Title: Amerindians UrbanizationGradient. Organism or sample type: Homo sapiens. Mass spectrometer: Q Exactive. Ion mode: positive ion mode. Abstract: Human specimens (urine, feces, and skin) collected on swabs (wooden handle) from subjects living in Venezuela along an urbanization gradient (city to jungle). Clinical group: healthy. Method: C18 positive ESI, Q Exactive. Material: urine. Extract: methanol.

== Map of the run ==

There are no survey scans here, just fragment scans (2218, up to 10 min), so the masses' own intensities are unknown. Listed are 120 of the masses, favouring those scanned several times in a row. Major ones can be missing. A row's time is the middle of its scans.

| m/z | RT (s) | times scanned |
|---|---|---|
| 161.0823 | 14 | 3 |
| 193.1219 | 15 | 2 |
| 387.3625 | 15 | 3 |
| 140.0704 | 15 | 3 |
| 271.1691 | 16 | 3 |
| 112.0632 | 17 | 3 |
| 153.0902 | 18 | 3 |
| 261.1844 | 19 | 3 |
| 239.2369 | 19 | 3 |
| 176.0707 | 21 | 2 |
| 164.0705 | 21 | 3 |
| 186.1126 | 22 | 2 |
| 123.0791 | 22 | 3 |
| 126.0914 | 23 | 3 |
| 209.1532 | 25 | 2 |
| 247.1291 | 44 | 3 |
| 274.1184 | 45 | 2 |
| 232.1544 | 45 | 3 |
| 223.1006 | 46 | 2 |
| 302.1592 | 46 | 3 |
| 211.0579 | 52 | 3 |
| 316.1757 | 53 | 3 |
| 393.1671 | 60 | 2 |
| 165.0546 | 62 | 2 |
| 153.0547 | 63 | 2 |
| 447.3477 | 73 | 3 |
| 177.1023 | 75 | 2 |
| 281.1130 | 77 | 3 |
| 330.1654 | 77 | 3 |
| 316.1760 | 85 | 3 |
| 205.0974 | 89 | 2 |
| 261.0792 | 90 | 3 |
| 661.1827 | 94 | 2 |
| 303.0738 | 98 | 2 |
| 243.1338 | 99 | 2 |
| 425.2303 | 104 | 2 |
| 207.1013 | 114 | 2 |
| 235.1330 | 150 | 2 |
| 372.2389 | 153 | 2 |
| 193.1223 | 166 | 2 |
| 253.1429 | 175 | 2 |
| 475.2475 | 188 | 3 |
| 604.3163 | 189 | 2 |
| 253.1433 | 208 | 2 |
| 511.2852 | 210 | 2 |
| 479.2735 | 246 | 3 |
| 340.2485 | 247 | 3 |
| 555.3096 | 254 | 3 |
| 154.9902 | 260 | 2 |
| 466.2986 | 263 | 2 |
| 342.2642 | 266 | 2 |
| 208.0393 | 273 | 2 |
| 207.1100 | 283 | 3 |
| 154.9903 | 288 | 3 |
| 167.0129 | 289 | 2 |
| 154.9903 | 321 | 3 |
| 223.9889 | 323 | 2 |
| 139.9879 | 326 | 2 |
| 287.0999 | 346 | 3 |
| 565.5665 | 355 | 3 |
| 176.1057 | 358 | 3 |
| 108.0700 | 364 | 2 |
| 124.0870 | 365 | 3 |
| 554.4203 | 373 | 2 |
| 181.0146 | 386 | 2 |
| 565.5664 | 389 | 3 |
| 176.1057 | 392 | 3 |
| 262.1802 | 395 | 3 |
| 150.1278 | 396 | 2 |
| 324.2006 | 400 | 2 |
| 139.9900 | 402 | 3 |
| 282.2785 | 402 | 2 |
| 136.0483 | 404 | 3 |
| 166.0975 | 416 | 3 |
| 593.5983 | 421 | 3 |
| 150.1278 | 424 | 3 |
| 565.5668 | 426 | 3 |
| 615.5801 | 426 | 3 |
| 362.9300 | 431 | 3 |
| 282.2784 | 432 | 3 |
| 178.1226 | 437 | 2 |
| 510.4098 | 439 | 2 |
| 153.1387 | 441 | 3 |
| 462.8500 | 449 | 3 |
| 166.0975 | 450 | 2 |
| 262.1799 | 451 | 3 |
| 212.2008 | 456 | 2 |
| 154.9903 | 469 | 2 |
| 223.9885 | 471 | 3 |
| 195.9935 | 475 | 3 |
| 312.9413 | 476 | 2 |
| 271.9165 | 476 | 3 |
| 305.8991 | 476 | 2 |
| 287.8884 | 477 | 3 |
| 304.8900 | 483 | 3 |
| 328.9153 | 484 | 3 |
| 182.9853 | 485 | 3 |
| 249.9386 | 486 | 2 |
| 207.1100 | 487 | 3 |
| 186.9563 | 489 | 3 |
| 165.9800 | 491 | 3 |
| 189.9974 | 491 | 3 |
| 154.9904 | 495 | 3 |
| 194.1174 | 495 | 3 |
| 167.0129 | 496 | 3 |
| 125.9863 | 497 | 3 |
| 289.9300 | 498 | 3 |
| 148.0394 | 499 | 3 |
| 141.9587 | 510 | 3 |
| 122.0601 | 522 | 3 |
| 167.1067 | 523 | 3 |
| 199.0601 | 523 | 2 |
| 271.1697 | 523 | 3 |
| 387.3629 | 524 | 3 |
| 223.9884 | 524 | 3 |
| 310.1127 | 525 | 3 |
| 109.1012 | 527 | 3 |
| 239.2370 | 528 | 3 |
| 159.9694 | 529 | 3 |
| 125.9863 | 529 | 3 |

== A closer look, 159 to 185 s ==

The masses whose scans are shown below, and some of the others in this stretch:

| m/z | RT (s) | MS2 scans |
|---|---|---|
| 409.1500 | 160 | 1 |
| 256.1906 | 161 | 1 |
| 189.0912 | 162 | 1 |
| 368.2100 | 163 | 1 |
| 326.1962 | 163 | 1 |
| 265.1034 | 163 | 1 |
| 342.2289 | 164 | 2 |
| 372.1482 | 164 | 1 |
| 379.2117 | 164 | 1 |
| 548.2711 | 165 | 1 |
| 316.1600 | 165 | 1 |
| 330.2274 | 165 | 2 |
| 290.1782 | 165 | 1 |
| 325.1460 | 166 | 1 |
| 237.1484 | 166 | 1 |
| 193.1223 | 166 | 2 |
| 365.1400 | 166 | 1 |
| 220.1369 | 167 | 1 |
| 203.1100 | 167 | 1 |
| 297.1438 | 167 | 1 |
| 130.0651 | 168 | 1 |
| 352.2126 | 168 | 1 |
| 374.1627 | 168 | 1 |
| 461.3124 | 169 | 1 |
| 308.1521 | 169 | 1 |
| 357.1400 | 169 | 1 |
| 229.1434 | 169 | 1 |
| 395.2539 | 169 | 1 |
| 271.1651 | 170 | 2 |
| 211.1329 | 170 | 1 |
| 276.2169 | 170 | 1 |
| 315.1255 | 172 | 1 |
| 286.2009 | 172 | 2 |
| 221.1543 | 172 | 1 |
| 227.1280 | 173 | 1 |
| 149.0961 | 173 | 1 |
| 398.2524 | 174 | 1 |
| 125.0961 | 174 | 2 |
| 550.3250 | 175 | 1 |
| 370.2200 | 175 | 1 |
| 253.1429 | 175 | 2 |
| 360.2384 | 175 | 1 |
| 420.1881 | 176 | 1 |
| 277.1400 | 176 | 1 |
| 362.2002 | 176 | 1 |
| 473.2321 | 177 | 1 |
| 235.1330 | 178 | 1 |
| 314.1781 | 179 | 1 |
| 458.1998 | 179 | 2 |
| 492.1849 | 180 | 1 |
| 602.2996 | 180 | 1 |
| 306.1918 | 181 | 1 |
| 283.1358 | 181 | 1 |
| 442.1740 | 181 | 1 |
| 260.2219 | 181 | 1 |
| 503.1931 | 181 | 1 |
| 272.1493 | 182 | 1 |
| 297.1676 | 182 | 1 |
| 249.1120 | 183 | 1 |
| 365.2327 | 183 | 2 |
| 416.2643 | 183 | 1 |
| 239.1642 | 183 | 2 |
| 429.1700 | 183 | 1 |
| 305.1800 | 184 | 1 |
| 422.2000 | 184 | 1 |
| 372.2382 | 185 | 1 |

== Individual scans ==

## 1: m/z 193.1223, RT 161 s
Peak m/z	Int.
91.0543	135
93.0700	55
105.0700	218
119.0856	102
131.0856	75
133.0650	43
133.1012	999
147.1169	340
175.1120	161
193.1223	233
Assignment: Likely Jasmonic acid, CCC=CCC1C(=O)CCC1CC(=O)O or a close isomer (C12H18O3, [M+H-H2O]+). Confidence 0.80.
Candidates for C12H18O3 [M+H-H2O]+, with the chance of each: Jasmonic acid, CCC=CCC1C(=O)CCC1CC(=O)O (0.46); other (0.54)
Fragment ions: 91.0543 C7H7+; 93.0700 C7H9+; 105.0700 C8H9+ loss of C4H8O2; 119.0856 C9H11+ loss of C3H6O2; 131.0856 C10H11+ loss of C2H6O2; 133.0650 C9H9O+ loss of C3H8O; 133.1012 C10H13+ loss of C2H4O2; 147.1169 C11H15+ loss of CH2O2; 175.1120 C12H15O+ loss of H2O; 193.1223 precursor

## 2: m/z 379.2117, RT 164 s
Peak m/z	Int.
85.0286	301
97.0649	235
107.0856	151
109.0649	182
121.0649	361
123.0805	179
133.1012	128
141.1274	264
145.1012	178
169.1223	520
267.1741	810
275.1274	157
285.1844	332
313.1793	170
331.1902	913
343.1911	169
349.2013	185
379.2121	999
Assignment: Likely 18-hydroxycortisol, CC12CCC(=O)C=C1CCC1C2C(O)CC2(CO)C1CCC2(O)C(=O)CO or a close isomer (C21H30O6, [M+H]+). Confidence 0.77. Class: Steroids and steroid derivatives.
Candidates for C21H30O6 [M+H]+, with the chance of each: 18-hydroxycortisol, CC12CCC(=O)C=C1CCC1C2C(O)CC2(CO)C1CCC2(O)C(=O)CO (0.06); CC12CCC(=O)C=C1CCC1C2C(O)CC23COC(O)(CO)C2(O)CCC13 (0.04); other (0.90)
Fragment ions: 85.0286 C4H5O2+; 97.0649 C6H9O+; 107.0856 C8H11+; 109.0649 C7H9O+; 121.0649 C8H9O+; 123.0805 C8H11O+; 133.1012 C10H13+; 141.1274 C9H17O+; 145.1012 C11H13+; 169.1223 C10H17O2+; 267.1741 C19H23O+; 275.1274 C16H19O4+; 285.1844 C19H25O2+ loss of C2H6O4; 313.1793 C20H25O3+; 331.1902 C20H27O4+ loss of CH4O2; 343.1911 C21H27O4+ loss of 2 H2O; 349.2013 C20H29O5+ loss of CH2O; 379.2121 precursor

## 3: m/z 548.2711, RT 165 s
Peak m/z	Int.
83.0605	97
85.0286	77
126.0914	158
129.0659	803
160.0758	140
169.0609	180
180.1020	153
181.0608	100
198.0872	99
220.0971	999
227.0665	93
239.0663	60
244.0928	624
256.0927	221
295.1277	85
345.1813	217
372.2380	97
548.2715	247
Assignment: Small ions: 169.0609 C7H9N2O3+, 129.0659 C5H9N2O2+, 85.0286 C4H5O2+, 83.0605 C4H7N2+. Formula candidates: C26H38N5O8+, score 0.08. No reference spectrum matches.

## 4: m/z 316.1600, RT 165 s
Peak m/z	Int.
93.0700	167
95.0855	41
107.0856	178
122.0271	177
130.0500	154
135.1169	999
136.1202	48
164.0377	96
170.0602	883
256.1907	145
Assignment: Tentative composition C15H26NO4S+. Confidence 0.77.
Fragment ions: 93.0700 C7H9+; 95.0855 C7H11+; 107.0856 C8H11+; 122.0271 C3H8NO2S+; 130.0500 C5H8NO3+; 135.1169 C10H15+; 164.0377 C5H10NO3S+; 170.0602 C11H8NO+; 256.1907 C14H26NO3+ loss of COS

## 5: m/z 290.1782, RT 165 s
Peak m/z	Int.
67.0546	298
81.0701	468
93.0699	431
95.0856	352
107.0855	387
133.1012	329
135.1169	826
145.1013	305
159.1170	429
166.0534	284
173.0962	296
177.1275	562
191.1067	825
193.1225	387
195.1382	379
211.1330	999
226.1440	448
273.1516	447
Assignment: Composition C14H28NO3S+; not identified further. A better scan would help confirm this. Confidence 0.92.
Fragment ions: 67.0546 C5H7+; 81.0701 C6H9+; 93.0699 C7H9+; 95.0856 C7H11+; 107.0855 C8H11+; 133.1012 C10H13+; 135.1169 C10H15+; 145.1013 C11H13+; 159.1170 C12H15+; 166.0534 C5H12NO3S+; 177.1275 C12H17O+; 193.1225 C12H17O2+; 195.1382 C12H19O2+; 211.1330 C12H19O3+; 226.1440 C12H20NO3+; 273.1516 C14H25O3S+ loss of NH3

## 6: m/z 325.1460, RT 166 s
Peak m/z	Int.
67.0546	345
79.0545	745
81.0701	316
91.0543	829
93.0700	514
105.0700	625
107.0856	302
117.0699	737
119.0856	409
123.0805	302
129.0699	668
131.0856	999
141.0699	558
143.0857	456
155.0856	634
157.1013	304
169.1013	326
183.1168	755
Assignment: Formula candidates: C17H25O4S+, score 0.69; C20H22ClN2+, score 0.09. If right, neutral C17H24O4S, [M+H]+. If C17H25O4S+: assigned ions: 183.1168 C14H15+, 169.1013 C13H13+, 157.1013 C12H13+, 155.0856 C12H11+, 143.0857 C11H11+, 141.0699 C11H9+, 131.0856 C10H11+, 129.0699 C10H9+, 123.0805 C8H11O+, 119.0856 C9H11+, 117.0699 C9H9+, 107.0856 C8H11+, 105.0700 C8H9+, 93.0700 C7H9+, 91.0543 C7H7+, 81.0701 C6H9+, 79.0545 C6H7+, 67.0546 C5H7+. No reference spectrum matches.

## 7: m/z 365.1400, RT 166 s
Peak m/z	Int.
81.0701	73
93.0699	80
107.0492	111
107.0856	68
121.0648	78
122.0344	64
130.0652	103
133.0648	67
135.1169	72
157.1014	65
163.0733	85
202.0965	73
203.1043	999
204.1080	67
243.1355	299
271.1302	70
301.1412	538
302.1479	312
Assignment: Small ions: 157.1014 C12H13+, 135.1169 C10H15+, 130.0652 C9H8N+, 122.0344 C5H4N3O+, 107.0856 C8H11+, 107.0492 C7H7O+, 93.0699 C7H9+, 81.0701 C6H9+. No confident formula. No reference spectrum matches.

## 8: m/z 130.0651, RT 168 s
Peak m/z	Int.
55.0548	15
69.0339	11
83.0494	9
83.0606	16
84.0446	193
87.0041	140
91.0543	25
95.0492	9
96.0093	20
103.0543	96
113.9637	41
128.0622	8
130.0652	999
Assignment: Composition C9H8N+; not identified further. A better scan would help confirm this.

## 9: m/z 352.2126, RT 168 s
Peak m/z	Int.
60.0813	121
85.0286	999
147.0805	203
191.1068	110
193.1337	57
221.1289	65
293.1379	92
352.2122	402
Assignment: Likely formula C19H29NO5 ([M+H]+, ion C19H30NO5+). Confidence 0.84. Class: Fatty Acyls.
Fragment ions: 60.0813 C3H10N+; 85.0286 C4H5O2+; 147.0805 C10H11O+; 191.1068 C12H15O2+; 293.1379 C16H21O5+ loss of C3H9N; 352.2122 precursor

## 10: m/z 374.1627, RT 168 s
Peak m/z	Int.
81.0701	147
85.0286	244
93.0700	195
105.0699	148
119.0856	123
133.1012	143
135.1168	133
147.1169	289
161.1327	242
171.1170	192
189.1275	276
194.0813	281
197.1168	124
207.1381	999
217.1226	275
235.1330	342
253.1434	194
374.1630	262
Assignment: Tentative composition C17H28NO6S+. Confidence 0.59.
Fragment ions: 81.0701 C6H9+; 85.0286 C4H5O2+; 93.0700 C7H9+; 105.0699 C8H9+; 119.0856 C9H11+; 133.1012 C10H13+; 135.1168 C10H15+; 147.1169 C11H15+; 161.1327 C12H17+; 171.1170 C13H15+; 189.1275 C13H17O+; 194.0813 C10H12NO3+; 197.1168 C11H17O3+; 207.1381 C13H19O2+; 217.1226 C14H17O2+; 235.1330 C14H19O3+; 253.1434 C14H21O4+; 374.1630 precursor

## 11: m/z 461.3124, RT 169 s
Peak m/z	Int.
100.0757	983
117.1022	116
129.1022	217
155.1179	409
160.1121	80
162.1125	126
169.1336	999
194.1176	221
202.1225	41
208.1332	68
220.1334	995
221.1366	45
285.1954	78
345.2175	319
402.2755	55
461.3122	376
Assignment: Small ions: 160.1121 C11H14N+, 117.1022 C5H13N2O+. Formula candidates: C25H41N4O4+, score 0.27. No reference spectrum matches.

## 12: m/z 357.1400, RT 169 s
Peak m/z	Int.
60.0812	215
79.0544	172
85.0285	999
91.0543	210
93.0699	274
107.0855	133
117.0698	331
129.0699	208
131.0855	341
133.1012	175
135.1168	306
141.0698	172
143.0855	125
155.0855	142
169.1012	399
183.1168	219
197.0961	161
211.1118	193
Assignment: Small ions: 155.0855 C12H11+, 143.0855 C11H11+, 141.0698 C11H9+, 135.1168 C10H15+, 133.1012 C10H13+, 131.0855 C10H11+, 129.0699 C10H9+, 117.0698 C9H9+, 107.0855 C8H11+, 93.0699 C7H9+, 91.0543 C7H7+, 85.0285 C4H5O2+, 79.0544 C6H7+, 60.0812 C3H10N+. Possible markers: 91.0543 (benzyl or tropylium), 85.0285 (the acylcarnitine marker). Formula candidates: C17H26ClN2O2S+, score 0.13. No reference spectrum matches.

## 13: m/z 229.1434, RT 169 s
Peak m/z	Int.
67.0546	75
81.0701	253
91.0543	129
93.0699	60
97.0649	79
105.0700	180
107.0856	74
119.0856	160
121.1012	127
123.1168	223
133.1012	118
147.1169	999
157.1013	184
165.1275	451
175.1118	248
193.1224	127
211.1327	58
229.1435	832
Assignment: [M+H]+ of FA 12:2;O2, C12H20O4; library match, given at the level the spectrum supports. The places of the oxygens and of any double bond are not determined.
Fragment ions: 67.0546 C5H7+; 81.0701 C6H9+; 91.0543 C7H7+; 93.0699 C7H9+; 97.0649 C6H9O+; 105.0700 C8H9+; 107.0856 C8H11+; 119.0856 C9H11+; 121.1012 C9H13+; 123.1168 C9H15+; 133.1012 C10H13+; 147.1169 C11H15+; 157.1013 C12H13+; 165.1275 C11H17O+ loss of CH2O2 + H2O; 175.1118 C12H15O+ loss of 3 H2O; 193.1224 C12H17O2+ loss of 2 H2O; 229.1435 precursor

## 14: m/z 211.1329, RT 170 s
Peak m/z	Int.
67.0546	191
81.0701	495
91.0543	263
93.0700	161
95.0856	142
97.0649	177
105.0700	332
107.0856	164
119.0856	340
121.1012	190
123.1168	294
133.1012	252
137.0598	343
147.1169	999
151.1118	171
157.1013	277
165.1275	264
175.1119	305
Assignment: A weak lead: FA 12:2;O2, C12H20O4, [M+H-H2O]+. Confidence 0.51.
Fragment ions: 67.0546 C5H7+; 81.0701 C6H9+; 91.0543 C7H7+; 93.0700 C7H9+; 95.0856 C7H11+; 97.0649 C6H9O+; 105.0700 C8H9+; 107.0856 C8H11+; 119.0856 C9H11+ loss of C3H8O3; 121.1012 C9H13+ loss of C3H6O3; 123.1168 C9H15+ loss of C3H4O3; 133.1012 C10H13+ loss of C2H6O3; 137.0598 C8H9O2+ loss of C4H10O; 147.1169 C11H15+ loss of CH2O2 + H2O; 151.1118 C10H15O+ loss of C2H4O2; 157.1013 C12H13+ loss of 3 H2O; 165.1275 C11H17O+ loss of CH2O2; 175.1119 C12H15O+ loss of 2 H2O

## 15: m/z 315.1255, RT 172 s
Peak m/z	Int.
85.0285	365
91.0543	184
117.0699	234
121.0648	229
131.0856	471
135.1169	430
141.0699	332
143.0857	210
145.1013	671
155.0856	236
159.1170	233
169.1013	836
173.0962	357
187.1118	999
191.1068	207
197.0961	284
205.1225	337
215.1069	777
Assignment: Formula candidates: C15H23O5S+, score 0.74; C17H20N2O2P+, score 0.11. If C15H23O5S+: assigned ions: 215.1069 C14H15O2+, 205.1225 C13H17O2+, 197.0961 C14H13O+, 191.1068 C12H15O2+, 187.1118 C13H15O+, 173.0962 C12H13O+, 169.1013 C13H13+, 159.1170 C12H15+, 155.0856 C12H11+, 145.1013 C11H13+, 143.0857 C11H11+, 141.0699 C11H9+, 135.1169 C10H15+, 131.0856 C10H11+, 121.0648 C8H9O+, 117.0699 C9H9+, 91.0543 C7H7+, 85.0285 C4H5O2+. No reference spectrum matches.

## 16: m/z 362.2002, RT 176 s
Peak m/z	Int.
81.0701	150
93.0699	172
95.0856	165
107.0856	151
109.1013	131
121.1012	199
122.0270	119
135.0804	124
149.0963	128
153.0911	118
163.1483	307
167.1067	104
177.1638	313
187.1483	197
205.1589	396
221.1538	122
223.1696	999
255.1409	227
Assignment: Likely formula C17H31NO5S ([M+H]+, ion C17H32NO5S+). Confidence 0.90.
Fragment ions: 81.0701 C6H9+; 93.0699 C7H9+; 95.0856 C7H11+; 107.0856 C8H11+; 109.1013 C8H13+; 121.1012 C9H13+; 122.0270 C3H8NO2S+; 135.0804 C9H11O+; 149.0963 C10H13O+; 153.0911 C9H13O2+; 163.1483 C12H19+; 167.1067 C10H15O2+; 177.1638 C13H21+; 187.1483 C14H19+; 205.1589 C14H21O+; 221.1538 C14H21O2+; 223.1696 C14H23O2+; 255.1409 C14H23O2S+

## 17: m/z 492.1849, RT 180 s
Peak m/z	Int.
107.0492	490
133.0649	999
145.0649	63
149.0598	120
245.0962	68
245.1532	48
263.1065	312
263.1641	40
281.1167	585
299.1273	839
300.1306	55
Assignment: [M+NH4]+ of C24H26O10; a weak lead is Enterolactone 3''-glucuronide, O=C1OCC(Cc2cccc(OC3OC(C(=O)O)C(O)C(O)C3O)c2)C1Cc1cccc(O)c1 or something close to it. Confidence 0.52. Class: Lignan glycosides.
Candidates for C24H26O10 [M+NH4]+, with the chance of each: Enterolactone 3''-glucuronide, O=C1OCC(Cc2cccc(OC3OC(C(=O)O)C(O)C(O)C3O)c2)C1Cc1cccc(O)c1 (0.26); Enterolactone 3'-glucuronide, O=C1OCC(Cc2cccc(O)c2)C1Cc1cccc(OC2OC(C(=O)O)C(O)C(O)C2O)c1 (0.24); other (0.50)
Fragment ions: 107.0492 C7H7O+; 133.0649 C9H9O+; 145.0649 C10H9O+; 149.0598 C9H9O2+; 245.0962 C18H13O+; 245.1532 C16H21O2+; 263.1065 C18H15O2+; 263.1641 C16H23O3+; 281.1167 C18H17O3+; 299.1273 C18H19O4+

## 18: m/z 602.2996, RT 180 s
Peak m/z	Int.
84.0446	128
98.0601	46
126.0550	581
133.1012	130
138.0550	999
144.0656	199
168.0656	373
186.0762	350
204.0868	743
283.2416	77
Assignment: Tentative composition C29H48NO10S+. Confidence 0.61.
Fragment ions: 84.0446 C4H6NO+; 98.0601 C5H8NO+; 126.0550 C6H8NO2+; 133.1012 C10H13+; 138.0550 C7H8NO2+; 144.0656 C6H10NO3+; 168.0656 C8H10NO3+; 186.0762 C8H12NO4+; 204.0868 C8H14NO5+; 283.2416 C21H31+

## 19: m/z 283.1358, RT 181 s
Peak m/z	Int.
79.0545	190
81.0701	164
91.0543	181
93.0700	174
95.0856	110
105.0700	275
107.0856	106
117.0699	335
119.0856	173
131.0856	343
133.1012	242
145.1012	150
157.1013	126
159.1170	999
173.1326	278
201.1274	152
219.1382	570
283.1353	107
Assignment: Tentative composition C15H23O3S+. Confidence 0.83.
Fragment ions: 79.0545 C6H7+; 81.0701 C6H9+; 91.0543 C7H7+; 93.0700 C7H9+; 95.0856 C7H11+; 105.0700 C8H9+; 107.0856 C8H11+; 117.0699 C9H9+; 119.0856 C9H11+; 131.0856 C10H11+; 133.1012 C10H13+; 145.1012 C11H13+; 157.1013 C12H13+; 159.1170 C12H15+; 173.1326 C13H17+; 201.1274 C14H17O+; 219.1382 C14H19O2+ loss of CH4OS; 283.1353 precursor

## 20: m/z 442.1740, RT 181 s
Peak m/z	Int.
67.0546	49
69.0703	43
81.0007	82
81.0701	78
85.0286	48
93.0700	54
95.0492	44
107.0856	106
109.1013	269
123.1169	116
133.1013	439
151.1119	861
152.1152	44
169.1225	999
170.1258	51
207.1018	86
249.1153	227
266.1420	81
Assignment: Small ions: 151.1119 C10H15O+, 133.1013 C10H13+, 123.1169 C9H15+, 109.1013 C8H13+, 107.0856 C8H11+, 93.0700 C7H9+, 81.0701 C6H9+. Formula candidates: C17H32NO10S+, score 0.27. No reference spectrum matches.

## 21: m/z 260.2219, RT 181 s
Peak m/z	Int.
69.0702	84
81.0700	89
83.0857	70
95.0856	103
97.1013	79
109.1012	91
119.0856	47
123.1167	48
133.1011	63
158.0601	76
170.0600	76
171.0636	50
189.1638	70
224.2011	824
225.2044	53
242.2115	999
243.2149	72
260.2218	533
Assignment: Likely formula C14H29NO3 ([M+H]+, ion C14H30NO3+). Confidence 0.98. Class: Fatty Acyls.
Fragment ions: 69.0702 C5H9+; 81.0700 C6H9+; 83.0857 C6H11+; 95.0856 C7H11+; 97.1013 C7H13+; 109.1012 C8H13+; 119.0856 C9H11+; 123.1167 C9H15+; 133.1011 C10H13+; 189.1638 C14H21+; 224.2011 C14H26NO+ loss of 2 H2O; 242.2115 C14H28NO2+ loss of H2O; 260.2218 precursor

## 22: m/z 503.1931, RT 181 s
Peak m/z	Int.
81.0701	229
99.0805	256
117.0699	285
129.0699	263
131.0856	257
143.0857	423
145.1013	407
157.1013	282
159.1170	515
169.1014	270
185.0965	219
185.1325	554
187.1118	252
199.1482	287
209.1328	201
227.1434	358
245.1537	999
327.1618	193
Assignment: Losses from the precursor: C6H8O6 to 327.1618. Small ions: 169.1014 C13H13+, 159.1170 C12H15+, 157.1013 C12H13+, 145.1013 C11H13+, 143.0857 C11H11+, 131.0856 C10H11+, 129.0699 C10H9+, 117.0699 C9H9+, 99.0805 C6H11O+, 81.0701 C6H9+. Formula candidates: C26H31O10+, score 0.20. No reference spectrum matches.

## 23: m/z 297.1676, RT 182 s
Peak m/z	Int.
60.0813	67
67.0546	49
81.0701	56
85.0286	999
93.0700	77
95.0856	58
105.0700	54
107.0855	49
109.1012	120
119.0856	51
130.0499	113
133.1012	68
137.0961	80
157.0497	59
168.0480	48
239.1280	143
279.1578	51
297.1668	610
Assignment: Small ions: 133.1012 C10H13+, 119.0856 C9H11+, 109.1012 C8H13+, 105.0700 C8H9+, 95.0856 C7H11+, 93.0700 C7H9+, 85.0286 C4H5O2+, 81.0701 C6H9+, 60.0813 C3H10N+. Possible markers: 85.0286 (the acylcarnitine marker). No confident formula. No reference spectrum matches.

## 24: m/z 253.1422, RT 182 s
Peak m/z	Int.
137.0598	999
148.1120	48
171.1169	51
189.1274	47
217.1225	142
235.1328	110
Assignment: Likely formula C14H20O4 ([M+H]+, ion C14H21O4+). Confidence 0.86.
Fragment ions: 137.0598 C8H9O2+; 171.1169 C13H15+; 189.1274 C13H17O+ loss of CH2O2 + H2O; 217.1225 C14H17O2+ loss of 2 H2O; 235.1328 C14H19O3+ loss of H2O

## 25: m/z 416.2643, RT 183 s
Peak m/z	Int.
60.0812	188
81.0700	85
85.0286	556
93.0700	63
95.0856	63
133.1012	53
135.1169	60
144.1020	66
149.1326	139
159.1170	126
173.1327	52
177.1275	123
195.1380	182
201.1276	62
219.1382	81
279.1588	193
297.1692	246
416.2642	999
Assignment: Likely formula C21H37NO7 ([M+H]+, ion C21H38NO7+). Confidence 0.98.
Fragment ions: 60.0812 C3H10N+; 81.0700 C6H9+; 85.0286 C4H5O2+; 93.0700 C7H9+; 95.0856 C7H11+; 133.1012 C10H13+; 135.1169 C10H15+; 144.1020 C7H14NO2+; 149.1326 C11H17+; 159.1170 C12H15+; 173.1327 C13H17+; 177.1275 C12H17O+; 195.1380 C12H19O2+; 201.1276 C14H17O+; 219.1382 C14H19O2+; 297.1692 C16H25O5+; 416.2642 precursor

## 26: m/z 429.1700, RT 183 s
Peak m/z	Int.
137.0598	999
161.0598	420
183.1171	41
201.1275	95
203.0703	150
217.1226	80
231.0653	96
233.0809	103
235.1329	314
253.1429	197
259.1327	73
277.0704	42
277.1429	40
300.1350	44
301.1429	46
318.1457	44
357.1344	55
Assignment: Formula candidates: C27H25O5+, score 0.73. If C27H25O5+: fragments: 259.1327 C16H19O3+, 233.0809 C13H13O4+, 231.0653 C13H11O4+, 217.1226 C14H17O2+, 203.0703 C12H11O3+, 201.1275 C14H17O+, 183.1171 C14H15+, 161.0598 C10H9O2+, 137.0598 C8H9O2+. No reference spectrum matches.

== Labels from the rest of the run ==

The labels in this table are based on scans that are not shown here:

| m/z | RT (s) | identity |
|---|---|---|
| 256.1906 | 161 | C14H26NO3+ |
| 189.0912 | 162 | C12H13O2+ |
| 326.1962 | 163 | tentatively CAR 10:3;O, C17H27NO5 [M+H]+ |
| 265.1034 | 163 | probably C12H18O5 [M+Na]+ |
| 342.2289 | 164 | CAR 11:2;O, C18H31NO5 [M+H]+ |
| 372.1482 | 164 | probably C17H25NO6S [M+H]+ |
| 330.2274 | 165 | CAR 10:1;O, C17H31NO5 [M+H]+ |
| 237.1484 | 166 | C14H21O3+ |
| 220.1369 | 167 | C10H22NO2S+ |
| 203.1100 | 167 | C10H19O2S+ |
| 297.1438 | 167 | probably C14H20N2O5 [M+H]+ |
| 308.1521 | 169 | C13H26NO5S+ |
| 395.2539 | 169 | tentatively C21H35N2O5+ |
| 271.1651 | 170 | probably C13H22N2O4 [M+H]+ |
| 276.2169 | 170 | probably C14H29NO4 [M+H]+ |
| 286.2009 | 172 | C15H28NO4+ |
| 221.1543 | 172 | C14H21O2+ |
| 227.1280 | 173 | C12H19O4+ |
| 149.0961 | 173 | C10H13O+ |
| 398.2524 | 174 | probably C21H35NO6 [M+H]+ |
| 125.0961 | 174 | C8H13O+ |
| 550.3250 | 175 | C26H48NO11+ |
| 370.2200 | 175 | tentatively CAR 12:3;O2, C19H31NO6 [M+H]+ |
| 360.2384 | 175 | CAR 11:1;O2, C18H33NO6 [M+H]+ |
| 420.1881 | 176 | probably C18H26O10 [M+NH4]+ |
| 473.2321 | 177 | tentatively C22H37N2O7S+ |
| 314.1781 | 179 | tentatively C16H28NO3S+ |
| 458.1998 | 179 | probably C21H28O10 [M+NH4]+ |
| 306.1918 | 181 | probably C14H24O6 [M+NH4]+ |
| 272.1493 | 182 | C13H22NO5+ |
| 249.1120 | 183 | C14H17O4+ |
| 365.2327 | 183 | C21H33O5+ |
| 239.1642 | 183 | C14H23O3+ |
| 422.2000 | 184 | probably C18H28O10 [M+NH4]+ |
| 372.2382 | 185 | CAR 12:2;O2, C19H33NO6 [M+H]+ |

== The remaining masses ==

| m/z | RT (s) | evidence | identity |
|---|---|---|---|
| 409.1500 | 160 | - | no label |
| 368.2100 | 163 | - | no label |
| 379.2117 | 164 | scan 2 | likely 18-hydroxycortisol or an isomer, C21H30O6 [M+H]+ |
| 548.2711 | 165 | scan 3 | no label |
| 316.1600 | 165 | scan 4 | tentatively C15H26NO4S+ |
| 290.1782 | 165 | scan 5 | probably C14H28NO3S+ |
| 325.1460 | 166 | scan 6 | no label |
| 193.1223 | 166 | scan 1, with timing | likely Jasmonic acid or an isomer, C12H18O3 [M+H-H2O]+, though it may just be [M+H-2H2O]+ of the molecule that gives 229.1434 (putatively FA 12:2;O2) |
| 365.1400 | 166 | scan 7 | no label |
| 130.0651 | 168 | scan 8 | probably C9H8N+ |
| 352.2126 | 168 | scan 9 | probably C19H29NO5 [M+H]+ |
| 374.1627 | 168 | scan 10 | tentatively C17H28NO6S+ |
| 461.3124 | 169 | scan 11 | no label |
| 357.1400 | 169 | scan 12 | no label |
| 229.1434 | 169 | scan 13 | putatively FA 12:2;O2, C12H20O4 [M+H]+ |
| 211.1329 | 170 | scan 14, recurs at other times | tentatively FA 12:2;O2, C12H20O4 [M+H-H2O]+ (perhaps background, or a peak's tail) |
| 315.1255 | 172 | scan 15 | no label |
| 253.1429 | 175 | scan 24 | probably C14H20O4 [M+H]+ |
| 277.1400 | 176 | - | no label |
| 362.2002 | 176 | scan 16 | probably C17H31NO5S [M+H]+ |
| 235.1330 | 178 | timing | probably [M+H-H2O]+ of the molecule that gives 253.1429 (C14H20O4) |
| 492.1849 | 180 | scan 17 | tentatively Enterolactone 3''-glucuronide or an isomer, C24H26O10 [M+NH4]+ |
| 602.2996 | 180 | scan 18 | tentatively C29H48NO10S+ |
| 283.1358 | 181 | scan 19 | tentatively C15H23O3S+ |
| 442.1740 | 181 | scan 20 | no label |
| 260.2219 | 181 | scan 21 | probably C14H29NO3 [M+H]+ |
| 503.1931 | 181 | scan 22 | no label |
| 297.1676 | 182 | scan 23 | no label |
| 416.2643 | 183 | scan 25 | probably C21H37NO7 [M+H]+ |
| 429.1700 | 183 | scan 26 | no label |
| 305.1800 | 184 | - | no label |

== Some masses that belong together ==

- At 175 s, 2 masses probably come from one molecule, C14H20O4: 253.1429 [M+H]+ and 235.1330 [M+H-H2O]+.